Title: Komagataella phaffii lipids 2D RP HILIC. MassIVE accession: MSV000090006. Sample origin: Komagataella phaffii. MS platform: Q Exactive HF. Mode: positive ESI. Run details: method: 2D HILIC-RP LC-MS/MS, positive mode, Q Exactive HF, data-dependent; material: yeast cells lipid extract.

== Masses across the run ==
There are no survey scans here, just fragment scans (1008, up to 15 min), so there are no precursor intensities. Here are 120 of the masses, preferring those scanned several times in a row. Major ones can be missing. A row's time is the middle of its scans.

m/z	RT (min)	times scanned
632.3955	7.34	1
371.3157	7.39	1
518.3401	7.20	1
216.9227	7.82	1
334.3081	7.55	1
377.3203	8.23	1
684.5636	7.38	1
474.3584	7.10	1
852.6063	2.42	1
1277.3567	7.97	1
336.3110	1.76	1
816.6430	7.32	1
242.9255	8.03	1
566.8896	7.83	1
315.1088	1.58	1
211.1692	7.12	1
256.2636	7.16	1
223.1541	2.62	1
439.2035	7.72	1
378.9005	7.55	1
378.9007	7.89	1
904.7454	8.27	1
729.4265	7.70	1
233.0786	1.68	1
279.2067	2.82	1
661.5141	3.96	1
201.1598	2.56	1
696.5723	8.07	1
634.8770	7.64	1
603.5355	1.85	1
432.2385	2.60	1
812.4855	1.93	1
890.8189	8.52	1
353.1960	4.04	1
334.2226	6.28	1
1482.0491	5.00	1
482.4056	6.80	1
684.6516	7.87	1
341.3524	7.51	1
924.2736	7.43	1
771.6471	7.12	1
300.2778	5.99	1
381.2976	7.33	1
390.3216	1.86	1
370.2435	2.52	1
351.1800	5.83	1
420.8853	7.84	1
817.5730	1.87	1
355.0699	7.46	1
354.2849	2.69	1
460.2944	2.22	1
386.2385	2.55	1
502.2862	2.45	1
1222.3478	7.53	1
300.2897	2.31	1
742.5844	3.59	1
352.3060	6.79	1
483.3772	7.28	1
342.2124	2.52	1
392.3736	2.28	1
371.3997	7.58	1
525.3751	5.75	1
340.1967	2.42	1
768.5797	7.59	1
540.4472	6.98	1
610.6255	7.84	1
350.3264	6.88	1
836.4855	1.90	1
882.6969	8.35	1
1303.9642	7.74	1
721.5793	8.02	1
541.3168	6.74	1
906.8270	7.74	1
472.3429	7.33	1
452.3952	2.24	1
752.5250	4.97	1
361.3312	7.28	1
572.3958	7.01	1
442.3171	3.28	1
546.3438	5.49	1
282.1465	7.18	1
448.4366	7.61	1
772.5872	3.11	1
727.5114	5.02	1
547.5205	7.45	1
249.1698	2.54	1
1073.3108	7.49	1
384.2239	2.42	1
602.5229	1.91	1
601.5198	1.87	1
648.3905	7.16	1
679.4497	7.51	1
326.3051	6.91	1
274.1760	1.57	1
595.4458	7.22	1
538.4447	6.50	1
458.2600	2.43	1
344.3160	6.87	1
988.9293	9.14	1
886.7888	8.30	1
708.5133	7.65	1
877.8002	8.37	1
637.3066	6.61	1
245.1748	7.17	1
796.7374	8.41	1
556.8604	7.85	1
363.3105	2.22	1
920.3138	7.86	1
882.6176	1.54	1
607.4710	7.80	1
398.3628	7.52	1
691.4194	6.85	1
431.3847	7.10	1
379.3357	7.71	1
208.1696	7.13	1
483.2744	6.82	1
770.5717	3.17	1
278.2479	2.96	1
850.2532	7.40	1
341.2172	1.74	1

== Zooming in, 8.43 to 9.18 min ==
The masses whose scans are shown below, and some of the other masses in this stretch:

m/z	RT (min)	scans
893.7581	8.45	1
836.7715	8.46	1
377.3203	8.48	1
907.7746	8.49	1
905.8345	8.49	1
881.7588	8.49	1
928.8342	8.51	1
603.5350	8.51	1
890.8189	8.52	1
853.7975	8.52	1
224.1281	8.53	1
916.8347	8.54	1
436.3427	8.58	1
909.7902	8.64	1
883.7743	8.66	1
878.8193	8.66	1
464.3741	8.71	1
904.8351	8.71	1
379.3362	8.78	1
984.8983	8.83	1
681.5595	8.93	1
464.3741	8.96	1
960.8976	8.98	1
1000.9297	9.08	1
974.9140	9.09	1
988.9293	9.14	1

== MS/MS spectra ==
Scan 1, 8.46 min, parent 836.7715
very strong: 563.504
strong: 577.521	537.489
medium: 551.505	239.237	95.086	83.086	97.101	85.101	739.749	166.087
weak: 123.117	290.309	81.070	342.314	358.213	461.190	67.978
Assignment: [M+NH4]+ of TG 49:1, C52H98O6 (rule-based lipid annotation).

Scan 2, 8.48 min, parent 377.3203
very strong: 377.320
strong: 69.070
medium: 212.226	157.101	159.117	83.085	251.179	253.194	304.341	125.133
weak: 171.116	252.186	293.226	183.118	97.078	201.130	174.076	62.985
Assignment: The ion is C28H41+. Confidence 1.00. Likely class: Steroids and steroid derivatives.

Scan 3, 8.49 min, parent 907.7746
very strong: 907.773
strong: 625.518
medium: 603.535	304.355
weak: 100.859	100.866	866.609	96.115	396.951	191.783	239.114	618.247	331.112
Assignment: C57H104NaO6+; most likely C57H104O6 as [M+Na]+. No structure assigned. Confidence 0.92. Likely class: Glycerolipids.

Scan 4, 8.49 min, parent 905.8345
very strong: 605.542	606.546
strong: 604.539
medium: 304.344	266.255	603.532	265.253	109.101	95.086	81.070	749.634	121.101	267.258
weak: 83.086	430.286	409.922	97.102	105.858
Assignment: Tentative composition C57H110NO6+. The selected precursor is its M+1 isotope peak.

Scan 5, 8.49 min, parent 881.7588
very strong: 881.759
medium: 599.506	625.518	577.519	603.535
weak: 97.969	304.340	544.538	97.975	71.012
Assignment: C55H102NaO6+; most likely C55H102O6 as [M+Na]+. No structure assigned. Confidence 0.96. Likely class: Glycerolipids.

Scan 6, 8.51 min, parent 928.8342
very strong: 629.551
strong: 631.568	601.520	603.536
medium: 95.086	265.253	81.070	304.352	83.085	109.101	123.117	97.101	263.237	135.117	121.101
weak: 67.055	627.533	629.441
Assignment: Lipid: TG 56:4 (C59H106O6, [M+NH4]+). Only the total of carbons and double bonds is known.

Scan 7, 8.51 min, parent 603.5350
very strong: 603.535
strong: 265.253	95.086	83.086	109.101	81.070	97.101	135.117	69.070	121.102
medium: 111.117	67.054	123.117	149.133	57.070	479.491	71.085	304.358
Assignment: The ion is C39H71O4+. Confidence 1.00. Likely class: Glycerolipids.

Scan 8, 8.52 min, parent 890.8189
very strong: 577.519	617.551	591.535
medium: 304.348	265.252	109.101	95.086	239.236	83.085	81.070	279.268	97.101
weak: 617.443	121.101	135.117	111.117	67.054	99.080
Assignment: Fragments: 617.551 C40H73O4+, 591.535 C38H71O4+, 577.519 C37H69O4+, 265.252 C18H33O+, 109.101 C8H13+, 95.086 C7H11+. [M+NH4]+ of TG 53:2, C56H104O6 (rule-based lipid annotation).

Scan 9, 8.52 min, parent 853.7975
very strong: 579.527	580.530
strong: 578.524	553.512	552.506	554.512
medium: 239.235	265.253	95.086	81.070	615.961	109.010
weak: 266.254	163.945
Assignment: Tentative composition C52H105N2O6+. This ion alone may not settle the call.

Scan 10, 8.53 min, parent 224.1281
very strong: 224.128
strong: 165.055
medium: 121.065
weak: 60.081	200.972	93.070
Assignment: Fragments: 165.055 C9H9O3+, 121.065 C8H9O+, 93.070 C7H9+, 60.081 C3H10N+. The ion is C12H18NO3+. Confidence 0.98.

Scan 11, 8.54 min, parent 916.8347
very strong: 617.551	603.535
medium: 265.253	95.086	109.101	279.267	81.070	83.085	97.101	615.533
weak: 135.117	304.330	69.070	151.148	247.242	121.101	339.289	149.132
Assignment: Level 3: TG 55:3 | C58H106O6 | [M+NH4]+.

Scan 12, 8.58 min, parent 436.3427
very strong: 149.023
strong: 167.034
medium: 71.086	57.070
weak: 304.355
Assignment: C26H46NO4+; most likely C26H42O4 as [M+NH4]+. No structure assigned. Confidence 0.93. Likely class: Benzene and substituted derivatives.
Structure candidates for C26H42O4 [M+NH4]+, most likely first:
- Dinonyl phthalate, CCCCCCCCCOC(=O)c1ccccc1C(=O)OCCCCCCCCC 0.11
- Octyl decyl phthalate, CCCCCCCCCCOC(=O)c1ccccc1C(=O)OCCCCCCCC 0.05
- 1-O-heptyl 2-O-undecyl benzene-1,2-dicarboxylate, CCCCCCCCCCCOC(=O)c1ccccc1C(=O)OCCCCCCC 0.04
- bis(2-ethylheptyl) benzene-1,2-dicarboxylate, CCCCCC(CC)COC(=O)c1ccccc1C(=O)OCC(CC)CCCCC 0.03
- none of these 0.77

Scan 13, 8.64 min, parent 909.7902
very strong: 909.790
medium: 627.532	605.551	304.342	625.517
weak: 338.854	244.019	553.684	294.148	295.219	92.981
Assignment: Tentative composition C57H106NaO6+.

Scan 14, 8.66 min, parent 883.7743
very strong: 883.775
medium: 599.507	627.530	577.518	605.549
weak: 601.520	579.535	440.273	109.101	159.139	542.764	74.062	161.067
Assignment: The ion is C55H104NaO6+. Confidence 0.98. Likely class: Glycerolipids.

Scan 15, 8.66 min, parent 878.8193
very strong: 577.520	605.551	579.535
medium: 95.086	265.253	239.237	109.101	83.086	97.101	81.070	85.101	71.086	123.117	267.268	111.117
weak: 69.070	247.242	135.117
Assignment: [M+NH4]+ of TG 52:1, C55H104O6 (rule-based lipid annotation). Sum composition; the individual chains are not resolved.

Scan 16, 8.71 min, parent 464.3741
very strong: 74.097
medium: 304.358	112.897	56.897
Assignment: The ion is C28H50NO4+. Confidence 0.92. Likely class: Steroids and steroid derivatives.

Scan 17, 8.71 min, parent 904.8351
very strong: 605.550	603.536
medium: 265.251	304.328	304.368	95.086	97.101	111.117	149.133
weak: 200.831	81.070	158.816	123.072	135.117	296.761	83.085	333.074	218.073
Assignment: [M+NH4]+ of TG 54:2, C57H106O6 (rule-based lipid annotation).

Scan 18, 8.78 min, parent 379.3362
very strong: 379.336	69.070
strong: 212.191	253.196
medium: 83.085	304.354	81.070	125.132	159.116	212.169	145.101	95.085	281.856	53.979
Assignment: The ion is C28H43+. Confidence 0.99. Likely class: Steroids and steroid derivatives.

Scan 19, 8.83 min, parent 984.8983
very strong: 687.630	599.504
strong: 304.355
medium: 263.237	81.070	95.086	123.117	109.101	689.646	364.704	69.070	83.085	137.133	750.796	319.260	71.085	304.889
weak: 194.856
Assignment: Fragments: 687.630 C45H83O4+, 599.504 C39H67O4+, 263.237 C18H31O+. triacylglycerol; TG 60:4; C63H114O6; [M+NH4]+.

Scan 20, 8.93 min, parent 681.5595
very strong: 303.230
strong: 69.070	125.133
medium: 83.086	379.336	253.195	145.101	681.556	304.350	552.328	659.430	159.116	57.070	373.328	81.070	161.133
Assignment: Small ions: 145.101 C11H13+, 125.133 C9H17+, 83.086 C6H11+, 69.070 C5H9+, 57.070 C4H9+.

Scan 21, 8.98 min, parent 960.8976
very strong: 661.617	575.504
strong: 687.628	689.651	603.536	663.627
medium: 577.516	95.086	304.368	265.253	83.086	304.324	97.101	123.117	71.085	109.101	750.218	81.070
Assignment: Fragment formulas: 687.628 C45H83O4+, 663.627 C43H83O4+, 661.617 C43H81O4+, 603.536 C39H71O4+, 575.504 C37H67O4+, 95.086 C7H11+. Level 3: TG 58:2 | C61H114O6 | [M+NH4]+.

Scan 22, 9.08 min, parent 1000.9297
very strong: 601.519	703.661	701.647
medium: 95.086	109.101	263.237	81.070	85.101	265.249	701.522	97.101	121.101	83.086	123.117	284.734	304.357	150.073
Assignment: Lipid: TG 61:3 (C64H118O6, [M+NH4]+).

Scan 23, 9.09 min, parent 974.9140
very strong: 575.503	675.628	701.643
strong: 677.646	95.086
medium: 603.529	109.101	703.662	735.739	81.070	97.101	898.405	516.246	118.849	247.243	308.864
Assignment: [M+NH4]+ of TG 59:2, C62H116O6 (rule-based lipid annotation).

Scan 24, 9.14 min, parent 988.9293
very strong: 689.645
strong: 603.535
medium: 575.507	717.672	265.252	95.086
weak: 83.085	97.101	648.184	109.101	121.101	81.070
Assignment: Lipid: TG 60:2 (C63H118O6, [M+NH4]+).

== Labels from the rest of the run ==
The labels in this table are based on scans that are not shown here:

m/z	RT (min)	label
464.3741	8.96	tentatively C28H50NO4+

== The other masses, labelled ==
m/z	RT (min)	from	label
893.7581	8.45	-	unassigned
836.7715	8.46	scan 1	TG 49:1, C52H98O6 [M+NH4]+
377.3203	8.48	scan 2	C28H41+
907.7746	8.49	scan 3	probably C57H104O6 [M+Na]+
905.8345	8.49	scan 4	perhaps an isotope peak of C57H110NO6+
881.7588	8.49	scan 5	probably C55H102O6 [M+Na]+
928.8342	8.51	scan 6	TG 56:4, C59H106O6 [M+NH4]+
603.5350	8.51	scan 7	C39H71O4+
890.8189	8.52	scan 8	TG 53:2, C56H104O6 [M+NH4]+
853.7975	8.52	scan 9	tentatively C52H105N2O6+
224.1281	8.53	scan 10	C12H18NO3+
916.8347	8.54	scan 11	TG 55:3, C58H106O6 [M+NH4]+
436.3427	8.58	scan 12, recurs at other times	probably C26H42O4 [M+NH4]+ (perhaps background, or a peak's tail)
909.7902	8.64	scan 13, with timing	probably [M+Na]+ of the molecule that gives 904.8351 (TG 54:2)
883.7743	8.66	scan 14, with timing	probably [M+Na]+ of the molecule that gives 878.8193 (TG 52:1)
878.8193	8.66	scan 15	TG 52:1, C55H104O6 [M+NH4]+
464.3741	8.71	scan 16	C28H50NO4+
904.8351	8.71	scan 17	TG 54:2, C57H106O6 [M+NH4]+
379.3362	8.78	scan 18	C28H43+
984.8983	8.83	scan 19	TG 60:4, C63H114O6 [M+NH4]+
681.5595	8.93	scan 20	unassigned
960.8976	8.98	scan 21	TG 58:2, C61H114O6 [M+NH4]+
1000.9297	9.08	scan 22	TG 61:3, C64H118O6 [M+NH4]+
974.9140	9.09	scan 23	TG 59:2, C62H116O6 [M+NH4]+
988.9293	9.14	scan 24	TG 60:2, C63H118O6 [M+NH4]+

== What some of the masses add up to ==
- At 8.66 min, 2 masses probably come from one molecule, TG 52:1 (C55H104O6): 878.8193 [M+NH4]+ and 883.7743 [M+Na]+.
- At 8.71 min, 2 masses probably come from one molecule, TG 54:2 (C57H106O6): 904.8351 [M+NH4]+ and 909.7902 [M+Na]+.